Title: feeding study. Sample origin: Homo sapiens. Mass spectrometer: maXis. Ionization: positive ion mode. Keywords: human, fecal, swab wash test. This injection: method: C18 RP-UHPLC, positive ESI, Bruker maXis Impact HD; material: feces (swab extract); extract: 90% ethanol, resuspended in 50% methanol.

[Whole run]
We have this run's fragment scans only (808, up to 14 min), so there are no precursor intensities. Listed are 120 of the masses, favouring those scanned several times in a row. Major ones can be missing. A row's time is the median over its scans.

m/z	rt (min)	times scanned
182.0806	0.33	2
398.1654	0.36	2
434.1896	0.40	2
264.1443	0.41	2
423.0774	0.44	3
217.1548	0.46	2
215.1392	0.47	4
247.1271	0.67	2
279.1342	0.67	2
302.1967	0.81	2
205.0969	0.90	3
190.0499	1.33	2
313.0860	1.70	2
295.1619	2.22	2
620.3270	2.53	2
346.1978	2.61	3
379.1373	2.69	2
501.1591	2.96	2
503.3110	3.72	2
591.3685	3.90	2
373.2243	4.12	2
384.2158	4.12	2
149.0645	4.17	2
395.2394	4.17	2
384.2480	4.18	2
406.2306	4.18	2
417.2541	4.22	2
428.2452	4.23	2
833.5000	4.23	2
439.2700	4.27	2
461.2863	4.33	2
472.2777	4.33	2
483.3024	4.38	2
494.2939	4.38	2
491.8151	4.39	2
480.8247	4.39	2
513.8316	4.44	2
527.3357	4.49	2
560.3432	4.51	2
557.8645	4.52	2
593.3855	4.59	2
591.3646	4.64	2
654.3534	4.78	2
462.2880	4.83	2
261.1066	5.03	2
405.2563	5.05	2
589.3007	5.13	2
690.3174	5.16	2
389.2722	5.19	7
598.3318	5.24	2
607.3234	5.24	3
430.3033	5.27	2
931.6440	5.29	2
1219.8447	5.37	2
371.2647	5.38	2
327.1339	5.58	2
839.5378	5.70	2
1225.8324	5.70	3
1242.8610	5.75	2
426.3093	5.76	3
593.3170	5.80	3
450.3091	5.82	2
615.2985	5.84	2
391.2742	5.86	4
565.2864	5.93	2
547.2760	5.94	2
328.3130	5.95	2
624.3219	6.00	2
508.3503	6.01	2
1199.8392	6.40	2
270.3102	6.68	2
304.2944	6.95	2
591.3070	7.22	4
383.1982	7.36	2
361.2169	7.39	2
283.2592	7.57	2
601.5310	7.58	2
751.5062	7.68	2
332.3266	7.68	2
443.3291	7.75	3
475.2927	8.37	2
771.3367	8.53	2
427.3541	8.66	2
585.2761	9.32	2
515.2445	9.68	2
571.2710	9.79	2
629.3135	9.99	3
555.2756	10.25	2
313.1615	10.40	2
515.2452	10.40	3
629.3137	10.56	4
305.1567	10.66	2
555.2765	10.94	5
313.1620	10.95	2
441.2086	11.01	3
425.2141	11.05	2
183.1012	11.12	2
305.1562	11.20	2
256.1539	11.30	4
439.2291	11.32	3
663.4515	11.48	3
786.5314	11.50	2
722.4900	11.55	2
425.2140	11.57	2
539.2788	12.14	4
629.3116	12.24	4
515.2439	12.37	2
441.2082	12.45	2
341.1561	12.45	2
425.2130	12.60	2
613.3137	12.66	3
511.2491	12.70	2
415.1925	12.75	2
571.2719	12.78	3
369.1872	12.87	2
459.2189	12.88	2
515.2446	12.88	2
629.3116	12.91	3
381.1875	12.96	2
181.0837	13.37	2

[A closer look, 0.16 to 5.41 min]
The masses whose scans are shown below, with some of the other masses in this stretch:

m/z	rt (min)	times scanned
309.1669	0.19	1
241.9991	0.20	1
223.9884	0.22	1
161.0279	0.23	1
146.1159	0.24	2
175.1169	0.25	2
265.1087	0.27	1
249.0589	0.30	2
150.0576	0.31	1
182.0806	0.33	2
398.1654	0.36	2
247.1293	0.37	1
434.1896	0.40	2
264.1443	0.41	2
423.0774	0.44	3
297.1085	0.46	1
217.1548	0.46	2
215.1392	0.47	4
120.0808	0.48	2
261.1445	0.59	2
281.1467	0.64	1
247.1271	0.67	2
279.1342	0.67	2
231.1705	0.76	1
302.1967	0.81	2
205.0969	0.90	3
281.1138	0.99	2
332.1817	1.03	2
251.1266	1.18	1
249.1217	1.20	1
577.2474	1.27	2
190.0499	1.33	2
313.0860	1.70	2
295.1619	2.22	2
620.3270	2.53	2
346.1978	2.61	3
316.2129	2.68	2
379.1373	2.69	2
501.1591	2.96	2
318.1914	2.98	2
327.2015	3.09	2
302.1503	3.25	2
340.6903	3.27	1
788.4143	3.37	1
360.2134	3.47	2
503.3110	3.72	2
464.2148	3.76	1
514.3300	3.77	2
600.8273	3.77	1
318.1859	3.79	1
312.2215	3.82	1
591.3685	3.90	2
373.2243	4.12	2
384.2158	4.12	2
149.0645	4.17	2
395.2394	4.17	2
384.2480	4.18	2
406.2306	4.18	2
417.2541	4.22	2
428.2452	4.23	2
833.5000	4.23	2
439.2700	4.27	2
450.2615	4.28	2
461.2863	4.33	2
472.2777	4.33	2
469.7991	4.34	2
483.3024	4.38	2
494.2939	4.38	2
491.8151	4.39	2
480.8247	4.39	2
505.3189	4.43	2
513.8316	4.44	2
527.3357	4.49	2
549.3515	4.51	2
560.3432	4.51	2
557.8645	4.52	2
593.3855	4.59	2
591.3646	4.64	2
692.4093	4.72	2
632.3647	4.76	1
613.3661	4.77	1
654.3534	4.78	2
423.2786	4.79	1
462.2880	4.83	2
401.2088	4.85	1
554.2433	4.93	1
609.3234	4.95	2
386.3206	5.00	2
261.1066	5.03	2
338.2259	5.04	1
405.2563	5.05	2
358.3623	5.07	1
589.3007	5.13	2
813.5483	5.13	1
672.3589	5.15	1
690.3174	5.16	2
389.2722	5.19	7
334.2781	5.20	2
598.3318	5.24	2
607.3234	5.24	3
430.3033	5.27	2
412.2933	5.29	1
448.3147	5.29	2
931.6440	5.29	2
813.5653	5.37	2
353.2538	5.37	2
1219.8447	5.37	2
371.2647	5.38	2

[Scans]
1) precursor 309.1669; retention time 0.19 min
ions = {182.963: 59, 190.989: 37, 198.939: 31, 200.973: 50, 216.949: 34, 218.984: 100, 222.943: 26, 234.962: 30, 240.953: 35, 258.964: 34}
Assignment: Ion formula probably C12H25N2O7+. This scan alone may not settle the call. Some main peaks are unassigned, so the spectrum may be mixed.

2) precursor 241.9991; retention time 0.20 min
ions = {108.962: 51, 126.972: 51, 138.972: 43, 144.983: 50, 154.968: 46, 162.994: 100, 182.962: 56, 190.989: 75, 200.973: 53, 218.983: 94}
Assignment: Reads as inorganic or metal-containing ion.

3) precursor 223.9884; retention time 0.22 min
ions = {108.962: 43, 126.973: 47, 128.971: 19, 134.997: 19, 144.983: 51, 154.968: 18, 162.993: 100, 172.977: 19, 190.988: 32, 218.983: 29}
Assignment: Reads as inorganic or metal-containing ion.

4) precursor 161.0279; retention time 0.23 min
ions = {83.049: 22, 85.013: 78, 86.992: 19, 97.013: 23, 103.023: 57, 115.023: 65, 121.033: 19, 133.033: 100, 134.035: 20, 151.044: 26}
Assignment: Precursor loses CO to 133.033, CH2O2 to 115.023.

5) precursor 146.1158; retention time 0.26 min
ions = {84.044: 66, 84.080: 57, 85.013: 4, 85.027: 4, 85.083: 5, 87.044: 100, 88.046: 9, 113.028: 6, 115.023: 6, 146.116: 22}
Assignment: [M]+ of C7H16NO2; best candidate, uncertain: Acetylcholine, CC(=O)OCC[N+](C)(C)C.
Candidates for C7H16NO2 [M]+, with the chance of each: 0.53 Acetylcholine, CC(=O)OCC[N+](C)(C)C; 0.09 Deoxycarnitine, C[N+](C)(C)CCCC(=O)O; 0.38 other
Peak assignments: 84.044 C4H6NO+; 84.080 C5H10N+ (loss of C2H6O2); 87.044 C4H7O2+ (loss of C3H9N)

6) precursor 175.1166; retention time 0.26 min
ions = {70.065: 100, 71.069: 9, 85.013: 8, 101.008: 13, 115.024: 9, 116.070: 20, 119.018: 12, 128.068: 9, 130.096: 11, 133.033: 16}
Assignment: Precursor loses CH3NO to 130.096. Small ions: 70.065 C4H8N+.

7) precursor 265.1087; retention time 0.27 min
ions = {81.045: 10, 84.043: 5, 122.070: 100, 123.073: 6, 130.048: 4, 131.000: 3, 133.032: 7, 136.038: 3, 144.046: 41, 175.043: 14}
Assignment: Ion formula probably C12H17N4OS+.
Peak assignments: 81.045 C4H5N2+; 122.070 C6H8N3+

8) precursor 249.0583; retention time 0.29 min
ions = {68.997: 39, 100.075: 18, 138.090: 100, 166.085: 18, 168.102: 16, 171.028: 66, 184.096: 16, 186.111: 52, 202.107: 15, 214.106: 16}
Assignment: Not annotated.

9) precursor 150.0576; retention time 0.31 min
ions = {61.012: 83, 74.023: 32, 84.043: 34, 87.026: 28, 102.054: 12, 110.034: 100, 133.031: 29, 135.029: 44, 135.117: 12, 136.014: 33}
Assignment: The ion is C5H12NO2S+. This scan alone may not settle the call.
Peak assignments: 61.012 C2H5S+ (loss of C3H7NO2); 74.023 C2H4NO2+ (loss of C3H8S); 84.043 C4H6NO+; 87.026 C4H7S+ (loss of CH5NO2); 102.054 C4H8NO2+ (loss of CH4S); 133.031 C5H9O2S+ (loss of NH3)

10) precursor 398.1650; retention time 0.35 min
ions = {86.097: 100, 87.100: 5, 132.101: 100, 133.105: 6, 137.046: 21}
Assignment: Candidate ion formulas, none certain: C15H28NO11+, score 0.51. Assuming C15H28NO11+: peaks explained: 137.046 C4H9O5+, 132.101 C6H14NO2+, 86.097 C5H12N+.

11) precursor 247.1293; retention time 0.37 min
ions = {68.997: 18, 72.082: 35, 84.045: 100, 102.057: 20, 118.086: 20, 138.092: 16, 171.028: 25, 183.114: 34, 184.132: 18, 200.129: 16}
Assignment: Ion C10H19N2O5+, likely [M+H]+ of C10H18N2O5; structure open. Likely class: Carboxylic acids and derivatives.
Candidates for C10H18N2O5 [M+H]+, with the chance of each: 0.23 gamma-glutamylvaline, CC(C)C(NC(=O)CCC(N)C(=O)O)C(=O)O; 0.08 2-amino-5-[[(1S)-1-carboxybutyl]amino]-5-oxopentanoic acid, CCCC(NC(=O)CCC(N)C(=O)O)C(=O)O; 0.06 H-glu-val-oh, CC(C)C(NC(=O)C(N)CCC(=O)O)C(=O)O; 0.04 4-amino-5-[[(1S)-1-carboxybutyl]amino]-5-oxopentanoic acid, CCCC(NC(=O)C(N)CCC(=O)O)C(=O)O; 0.59 other
Peak assignments: 68.997 C3HO2+; 72.082 C4H10N+; 84.045 C4H6NO+; 118.086 C5H12NO2+; 138.092 C8H12NO+; 183.114 C9H15N2O2+ (loss of CH2O2 + H2O)

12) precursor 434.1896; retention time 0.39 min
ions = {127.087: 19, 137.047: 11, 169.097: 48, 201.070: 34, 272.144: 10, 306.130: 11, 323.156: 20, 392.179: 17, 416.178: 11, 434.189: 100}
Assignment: Ion C17H32N5O4S2+, likely [M+H]+ of C17H31N5O4S2; structure open. Likely class: Carboxylic acids and derivatives.
Peak assignments: 127.087 C6H11N2O+; 169.097 C8H13N2O2+; 272.144 C12H22N3O2S+; 392.179 C15H30N5O3S2+ (loss of C2H2O); 416.178 C17H30N5O3S2+ (loss of H2O); 434.189 C17H32N5O4S2+ precursor

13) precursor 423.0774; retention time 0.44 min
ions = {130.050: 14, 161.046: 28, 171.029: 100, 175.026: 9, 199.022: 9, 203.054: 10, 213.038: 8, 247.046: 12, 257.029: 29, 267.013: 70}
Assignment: Ion C15H19O14+, likely [M+H]+ of C15H18O14; structure open.
Peak assignments: 161.046 C6H9O5+; 171.029 C7H7O5+; 199.022 C8H7O6+; 203.054 C8H11O6+; 213.038 C9H9O6+; 247.046 C9H11O8+; 257.029 C10H9O8+

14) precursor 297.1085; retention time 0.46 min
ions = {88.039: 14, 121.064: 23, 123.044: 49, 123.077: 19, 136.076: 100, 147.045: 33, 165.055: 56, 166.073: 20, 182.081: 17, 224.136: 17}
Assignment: Tentatively Aspartyltyrosine, NC(CC(=O)O)C(=O)NC(Cc1ccc(O)cc1)C(=O)O or a related isomer (C13H16N2O6, [M+H]+).
Candidates for C13H16N2O6 [M+H]+, with the chance of each: 0.39 Aspartyltyrosine, NC(CC(=O)O)C(=O)NC(Cc1ccc(O)cc1)C(=O)O; 0.30 NC(CC(=O)NC(Cc1ccc(O)cc1)C(=O)O)C(=O)O; 0.31 other
Peak assignments: 88.039 C3H6NO2+; 121.064 C8H9O+; 123.044 C7H7O2+; 136.076 C8H10NO+; 147.045 C9H7O2+; 165.055 C9H9O3+; 166.073 C5H12NO5+; 182.081 C9H12NO3+

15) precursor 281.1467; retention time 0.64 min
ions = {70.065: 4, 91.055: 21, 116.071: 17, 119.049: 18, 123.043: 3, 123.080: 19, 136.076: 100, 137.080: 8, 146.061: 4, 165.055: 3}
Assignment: Ion formula probably C14H21N2O4+.
Peak assignments: 70.065 C4H8N+; 91.055 C7H7+; 116.071 C5H10NO2+; 119.049 C8H7O+; 136.076 C8H10NO+

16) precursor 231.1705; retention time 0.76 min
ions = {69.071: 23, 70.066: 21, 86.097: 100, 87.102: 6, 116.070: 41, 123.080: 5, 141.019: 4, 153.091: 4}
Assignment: Tentatively H-Ile-Val-OH, CCC(C)C(N)C(=O)NC(C(=O)O)C(C)C or a related isomer (C11H22N2O3, [M+H]+). Likely class: Carboxylic acids and derivatives.
Candidates for C11H22N2O3 [M+H]+, with the chance of each: 0.11 H-Ile-Val-OH, CCC(C)C(N)C(=O)NC(C(=O)O)C(C)C; 0.09 Leucylvaline, CC(C)CC(N)C(=O)NC(C(=O)O)C(C)C; 0.80 other
Peak assignments: 69.071 C5H9+; 70.066 C4H8N+; 86.097 C5H12N+; 116.070 C5H10NO2+

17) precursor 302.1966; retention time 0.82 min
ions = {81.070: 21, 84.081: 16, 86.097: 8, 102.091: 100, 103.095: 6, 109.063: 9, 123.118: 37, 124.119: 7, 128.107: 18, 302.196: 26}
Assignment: [M+H]+ of C15H27NO5; best candidate, uncertain: CC1(C)CC(OC(=O)CCC(=O)O)CC(C)(C)N1CCO.
Candidates for C15H27NO5 [M+H]+, with the chance of each: 0.62 CC1(C)CC(OC(=O)CCC(=O)O)CC(C)(C)N1CCO; 0.05 CC1(C)CC(O)CC(C)(C)N1CCOC(=O)CCC(=O)O; 0.04 CCON1C(C)(C)CC(OC(=O)CCC(=O)O)CC1(C)C; 0.03 CC(O)N1C(C)(C)CC(OC(=O)CCC(=O)O)CC1(C)C; 0.26 other
Peak assignments: 81.070 C6H9+; 84.081 C5H10N+; 86.097 C5H12N+; 102.091 C5H12NO+; 123.118 C9H15+; 128.107 C7H14NO+; 302.196 C15H28NO5+ precursor

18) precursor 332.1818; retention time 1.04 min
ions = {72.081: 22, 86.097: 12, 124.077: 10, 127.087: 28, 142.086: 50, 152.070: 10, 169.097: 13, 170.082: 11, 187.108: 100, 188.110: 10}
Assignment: Tentatively Asp-Val-Val, CC(C)C(NC(=O)C(NC(=O)C(N)CC(=O)O)C(C)C)C(=O)O or a related isomer (C14H25N3O6, [M+H]+).
Peak assignments: 72.081 C4H10N+; 86.097 C5H12N+; 124.077 C7H10NO+; 127.087 C6H11N2O+; 142.086 C7H12NO2+; 152.070 C8H10NO2+; 169.097 C8H13N2O2+; 170.082 C8H12NO3+; 187.108 C8H15N2O3+

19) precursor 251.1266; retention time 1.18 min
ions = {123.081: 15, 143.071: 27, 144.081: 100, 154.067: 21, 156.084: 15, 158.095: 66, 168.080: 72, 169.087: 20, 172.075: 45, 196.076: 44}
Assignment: Small ions: 144.081 C10H10N+.

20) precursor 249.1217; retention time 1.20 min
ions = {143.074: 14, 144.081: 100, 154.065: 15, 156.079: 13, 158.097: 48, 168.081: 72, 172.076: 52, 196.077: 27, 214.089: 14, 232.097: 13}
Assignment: Ion C13H17N2O3+, likely [M+H]+ of C13H16N2O3; structure open.
Candidates for C13H16N2O3 [M+H]+, with the chance of each: 0.26 2-amino-3-[2-(2-hydroxyethyl)-1H-indol-3-yl]propanoic acid, NC(Cc1c(CCO)[nH]c2ccccc12)C(=O)O; 0.06 NC(CC12COCC1Nc1ccccc12)C(=O)O; 0.04 NC(CC12CCOC1Nc1ccccc12)C(=O)O; 0.04 NC(CC12OCCC1Nc1ccccc12)C(=O)O; 0.60 other
Peak assignments: 144.081 C10H10N+; 154.065 C11H8N+; 156.079 C11H10N+ (loss of C2H7NO3); 158.097 C11H12N+ (loss of C2H5NO3); 168.081 C12H10N+; 172.076 C11H10NO+ (loss of C2H7NO2); 196.077 C13H10NO+ (loss of 2 H2O + NH3); 232.097 C13H14NO3+ (loss of NH3)

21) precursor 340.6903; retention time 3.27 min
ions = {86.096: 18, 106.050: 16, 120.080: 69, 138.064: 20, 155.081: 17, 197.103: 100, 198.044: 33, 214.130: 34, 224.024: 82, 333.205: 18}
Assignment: Small ions: 86.096 C5H12N+.

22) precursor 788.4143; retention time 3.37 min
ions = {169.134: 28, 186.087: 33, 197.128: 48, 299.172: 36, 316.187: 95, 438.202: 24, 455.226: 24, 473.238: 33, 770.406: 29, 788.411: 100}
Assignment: Ion formula probably C33H58N9O13+.
Peak assignments: 169.134 C9H17N2O+; 186.087 C7H12N3O3+; 770.406 C33H56N9O12+ (loss of H2O); 788.411 C33H58N9O13+ precursor

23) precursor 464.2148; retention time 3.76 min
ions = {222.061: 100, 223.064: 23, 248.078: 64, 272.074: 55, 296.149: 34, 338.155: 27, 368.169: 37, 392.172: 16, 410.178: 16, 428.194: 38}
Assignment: Precursor loses 2 H2O to 428.194.

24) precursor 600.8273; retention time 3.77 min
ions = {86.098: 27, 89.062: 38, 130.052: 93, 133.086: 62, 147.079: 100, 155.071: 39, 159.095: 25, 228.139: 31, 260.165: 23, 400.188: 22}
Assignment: Unassigned.

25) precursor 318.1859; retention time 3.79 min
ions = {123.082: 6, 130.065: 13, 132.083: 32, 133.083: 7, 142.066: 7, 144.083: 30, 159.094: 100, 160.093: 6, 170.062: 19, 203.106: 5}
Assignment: Candidate ion formulas, none certain: C14H28N3O3S+, score 0.77. Top candidate: [M+H]+ of C14H27N3O3S. Assuming C14H28N3O3S+: peaks explained: 170.062 C8H12NOS+, 159.094 C7H15N2S+, 144.083 C7H14NS+, 142.066 C10H8N+, 132.083 C6H14NS+, 130.065 C9H8N+.

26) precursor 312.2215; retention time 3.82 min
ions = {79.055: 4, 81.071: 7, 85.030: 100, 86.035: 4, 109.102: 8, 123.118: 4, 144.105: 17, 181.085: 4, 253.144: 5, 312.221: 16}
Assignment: Small ions: 109.102 C8H13+, 85.030 C4H5O2+, 81.071 C6H9+.

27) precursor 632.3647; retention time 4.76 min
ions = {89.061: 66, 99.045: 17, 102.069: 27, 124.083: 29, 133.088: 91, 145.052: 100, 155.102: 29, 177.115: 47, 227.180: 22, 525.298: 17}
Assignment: Small ions: 99.045 C5H7O2+.

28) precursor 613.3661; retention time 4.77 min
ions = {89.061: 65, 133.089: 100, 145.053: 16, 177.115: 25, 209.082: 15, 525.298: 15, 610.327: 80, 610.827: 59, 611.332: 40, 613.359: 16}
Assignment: Not annotated.

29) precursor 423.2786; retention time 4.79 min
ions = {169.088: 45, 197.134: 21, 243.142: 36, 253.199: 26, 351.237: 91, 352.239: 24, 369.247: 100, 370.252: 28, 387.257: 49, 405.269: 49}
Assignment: Precursor loses H2O to 405.269, 2 H2O to 387.257, 3 H2O to 369.247.

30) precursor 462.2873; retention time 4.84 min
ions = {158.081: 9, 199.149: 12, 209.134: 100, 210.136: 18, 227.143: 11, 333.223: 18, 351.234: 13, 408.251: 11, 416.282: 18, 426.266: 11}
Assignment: Ion formula probably C26H40NO6+.
Peak assignments: 158.081 C7H12NO3+; 199.149 C15H19+; 209.134 C16H17+; 227.143 C16H19O+; 333.223 C24H29O+; 351.234 C24H31O2+; 408.251 C26H34NO3+ (loss of 3 H2O); 416.282 C25H38NO4+ (loss of CH2O2); 426.266 C26H36NO4+ (loss of 2 H2O)

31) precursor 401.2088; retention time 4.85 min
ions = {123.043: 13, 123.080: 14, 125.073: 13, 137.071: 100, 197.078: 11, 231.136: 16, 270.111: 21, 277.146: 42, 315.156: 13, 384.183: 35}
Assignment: Precursor loses NH3 to 384.183. Candidate ion formulas, none certain: C14H35N4O5P2+, score 0.17.

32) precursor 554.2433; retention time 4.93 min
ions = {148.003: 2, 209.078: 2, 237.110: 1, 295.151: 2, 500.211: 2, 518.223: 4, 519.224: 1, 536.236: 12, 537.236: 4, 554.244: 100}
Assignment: Precursor loses H2O to 536.236, 2 H2O to 518.223, 3 H2O to 500.211.

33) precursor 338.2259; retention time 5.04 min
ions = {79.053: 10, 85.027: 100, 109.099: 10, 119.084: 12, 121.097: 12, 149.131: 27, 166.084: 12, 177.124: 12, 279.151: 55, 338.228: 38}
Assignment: Precursor loses C3H9N to 279.151. Candidate ion formulas, none certain: C18H32N3OS+, score 0.15.

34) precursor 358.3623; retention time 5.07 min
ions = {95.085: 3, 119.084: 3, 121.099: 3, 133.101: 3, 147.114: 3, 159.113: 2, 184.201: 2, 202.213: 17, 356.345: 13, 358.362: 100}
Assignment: Unassigned.

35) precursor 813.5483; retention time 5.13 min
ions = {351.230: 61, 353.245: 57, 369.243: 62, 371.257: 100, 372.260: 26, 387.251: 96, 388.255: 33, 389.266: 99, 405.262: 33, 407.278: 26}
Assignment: The ion is C48H77O10+. This scan alone may not settle the call.
Peak assignments: 351.230 C24H31O2+; 353.245 C24H33O2+; 369.243 C24H33O3+; 371.257 C24H35O3+; 387.251 C24H35O4+; 389.266 C24H37O4+; 405.262 C24H37O5+; 407.278 C24H39O5+

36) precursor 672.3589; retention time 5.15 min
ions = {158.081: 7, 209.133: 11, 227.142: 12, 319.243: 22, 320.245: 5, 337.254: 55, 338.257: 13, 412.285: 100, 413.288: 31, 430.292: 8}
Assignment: Candidate ion formulas, none certain: C33H54NO13+, score 0.20.

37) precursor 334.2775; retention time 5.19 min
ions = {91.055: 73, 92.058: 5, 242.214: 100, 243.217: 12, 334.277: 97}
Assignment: Ion formula probably C21H36NO2+. This scan alone may not settle the call.

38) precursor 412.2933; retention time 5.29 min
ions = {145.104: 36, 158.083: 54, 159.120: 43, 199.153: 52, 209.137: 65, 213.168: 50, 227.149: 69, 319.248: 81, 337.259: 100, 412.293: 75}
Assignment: Precursor loses C2H5NO2 to 337.259.

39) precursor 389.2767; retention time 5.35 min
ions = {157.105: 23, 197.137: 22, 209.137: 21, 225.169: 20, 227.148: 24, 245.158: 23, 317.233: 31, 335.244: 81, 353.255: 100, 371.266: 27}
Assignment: Precursor loses H2O to 371.266, 2 H2O to 353.255, 3 H2O to 335.244.

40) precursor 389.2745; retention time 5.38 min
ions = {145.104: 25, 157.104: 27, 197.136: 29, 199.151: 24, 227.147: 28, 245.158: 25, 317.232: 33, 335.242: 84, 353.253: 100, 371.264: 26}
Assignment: Precursor loses H2O to 371.264, 2 H2O to 353.253, 3 H2O to 335.242. Candidate ion formulas, none certain: C21H41O4S+, score 0.12.

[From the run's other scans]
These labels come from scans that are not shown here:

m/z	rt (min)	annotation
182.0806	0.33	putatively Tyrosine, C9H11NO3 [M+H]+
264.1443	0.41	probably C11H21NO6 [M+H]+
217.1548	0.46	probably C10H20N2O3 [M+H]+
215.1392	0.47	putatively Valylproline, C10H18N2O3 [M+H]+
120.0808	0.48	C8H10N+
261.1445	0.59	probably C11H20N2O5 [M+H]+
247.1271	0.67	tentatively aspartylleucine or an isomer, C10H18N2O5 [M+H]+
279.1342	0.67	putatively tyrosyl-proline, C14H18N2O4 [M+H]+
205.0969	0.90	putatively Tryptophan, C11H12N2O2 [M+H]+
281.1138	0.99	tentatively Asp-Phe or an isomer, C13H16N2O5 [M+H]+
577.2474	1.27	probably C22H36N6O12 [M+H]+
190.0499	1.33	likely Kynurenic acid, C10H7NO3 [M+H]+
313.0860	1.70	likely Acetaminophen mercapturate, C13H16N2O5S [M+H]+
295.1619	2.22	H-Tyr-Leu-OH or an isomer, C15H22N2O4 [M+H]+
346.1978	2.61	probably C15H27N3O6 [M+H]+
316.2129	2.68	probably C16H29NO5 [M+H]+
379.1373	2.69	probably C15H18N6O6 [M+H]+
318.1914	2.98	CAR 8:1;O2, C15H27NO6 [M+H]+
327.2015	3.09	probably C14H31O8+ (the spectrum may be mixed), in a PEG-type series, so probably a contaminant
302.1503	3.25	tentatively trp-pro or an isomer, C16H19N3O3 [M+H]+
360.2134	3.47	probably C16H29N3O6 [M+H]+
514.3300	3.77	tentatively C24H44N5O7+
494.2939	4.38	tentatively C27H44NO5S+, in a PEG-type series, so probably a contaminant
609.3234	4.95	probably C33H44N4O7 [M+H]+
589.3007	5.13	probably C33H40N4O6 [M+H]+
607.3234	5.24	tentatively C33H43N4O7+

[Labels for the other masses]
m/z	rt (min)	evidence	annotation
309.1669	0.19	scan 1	tentatively C12H25N2O7+ (the spectrum may be mixed)
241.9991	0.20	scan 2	probably an inorganic or metal-containing ion
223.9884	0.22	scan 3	probably an inorganic or metal-containing ion
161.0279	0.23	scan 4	unknown
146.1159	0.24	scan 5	tentatively Acetylcholine, C7H16NO2 [M]+
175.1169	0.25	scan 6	unknown
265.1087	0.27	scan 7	tentatively C12H17N4OS+
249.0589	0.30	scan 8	unknown
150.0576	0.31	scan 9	probably C5H12NO2S+
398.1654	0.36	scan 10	unknown
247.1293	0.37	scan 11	probably C10H18N2O5 [M+H]+
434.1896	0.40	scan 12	probably C17H31N5O4S2 [M+H]+
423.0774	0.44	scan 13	probably C15H18O14 [M+H]+
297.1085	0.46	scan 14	tentatively Aspartyltyrosine or an isomer, C13H16N2O6 [M+H]+
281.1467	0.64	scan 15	tentatively C14H21N2O4+
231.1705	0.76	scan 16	tentatively H-Ile-Val-OH or an isomer, C11H22N2O3 [M+H]+
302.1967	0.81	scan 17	tentatively CC1(C)CC(OC(=O)CCC(=O)O)CC(C)(C)N1CCO, C15H27NO5 [M+H]+, usually a lab contaminant
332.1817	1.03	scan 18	tentatively Asp-Val-Val or an isomer, C14H25N3O6 [M+H]+
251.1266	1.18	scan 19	unknown
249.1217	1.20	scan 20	probably C13H16N2O3 [M+H]+
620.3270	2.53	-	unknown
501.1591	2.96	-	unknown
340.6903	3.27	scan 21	unknown
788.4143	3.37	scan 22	tentatively C33H58N9O13+
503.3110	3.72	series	likely an ethoxylated polymer, in a series with steps of C2H4O
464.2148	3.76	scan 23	unknown
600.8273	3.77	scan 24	unknown
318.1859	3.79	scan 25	unknown
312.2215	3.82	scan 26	unknown
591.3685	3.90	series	likely an ethoxylated polymer, in a series with steps of C2H4O
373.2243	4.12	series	likely an ethoxylated polymer, in a series with steps of C2H4O
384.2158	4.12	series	likely an ethoxylated polymer, in a series with steps of C2H4O
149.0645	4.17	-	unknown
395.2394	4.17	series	likely an ethoxylated polymer, in a series with steps of C2H4O
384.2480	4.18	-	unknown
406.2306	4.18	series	likely an ethoxylated polymer, in a series with steps of C2H4O
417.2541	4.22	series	likely an ethoxylated polymer, in a series with steps of C2H4O
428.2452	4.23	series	likely an ethoxylated polymer, in a series with steps of C2H4O
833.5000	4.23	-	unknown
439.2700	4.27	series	likely an ethoxylated polymer, in a series with steps of C2H4O
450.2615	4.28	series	likely an ethoxylated polymer, in a series with steps of C2H4O
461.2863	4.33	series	likely an ethoxylated polymer, in a series with steps of C2H4O
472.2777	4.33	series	likely an ethoxylated polymer, in a series with steps of C2H4O
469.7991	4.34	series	likely an ethoxylated polymer, in a series with steps of C2H4O
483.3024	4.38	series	likely an ethoxylated polymer, in a series with steps of C2H4O
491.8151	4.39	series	likely an ethoxylated polymer, in a series with steps of C2H4O
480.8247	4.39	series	likely an ethoxylated polymer, in a series with steps of C2H4O
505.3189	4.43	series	likely an ethoxylated polymer, in a series with steps of C2H4O
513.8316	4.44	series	likely an ethoxylated polymer, in a series with steps of C2H4O
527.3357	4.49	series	likely an ethoxylated polymer, in a series with steps of C2H4O
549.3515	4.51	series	likely an ethoxylated polymer, in a series with steps of C2H4O
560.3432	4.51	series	likely an ethoxylated polymer, in a series with steps of C2H4O
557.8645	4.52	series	likely an ethoxylated polymer, in a series with steps of C2H4O
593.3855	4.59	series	likely an ethoxylated polymer, in a series with steps of C2H4O
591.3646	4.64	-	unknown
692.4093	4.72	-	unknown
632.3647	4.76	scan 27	unknown
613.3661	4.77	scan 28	unknown
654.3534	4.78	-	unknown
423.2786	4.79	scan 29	unknown
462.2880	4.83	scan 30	tentatively C26H40NO6+
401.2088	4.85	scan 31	unknown
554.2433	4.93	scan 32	unknown
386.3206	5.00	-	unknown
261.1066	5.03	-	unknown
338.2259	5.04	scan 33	unknown
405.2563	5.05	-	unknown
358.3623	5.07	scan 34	unknown
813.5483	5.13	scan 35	probably C48H77O10+
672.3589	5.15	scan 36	unknown
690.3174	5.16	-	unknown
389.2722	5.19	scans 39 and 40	unknown
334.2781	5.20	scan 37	tentatively C21H36NO2+
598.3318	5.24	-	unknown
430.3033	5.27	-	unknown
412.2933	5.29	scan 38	unknown
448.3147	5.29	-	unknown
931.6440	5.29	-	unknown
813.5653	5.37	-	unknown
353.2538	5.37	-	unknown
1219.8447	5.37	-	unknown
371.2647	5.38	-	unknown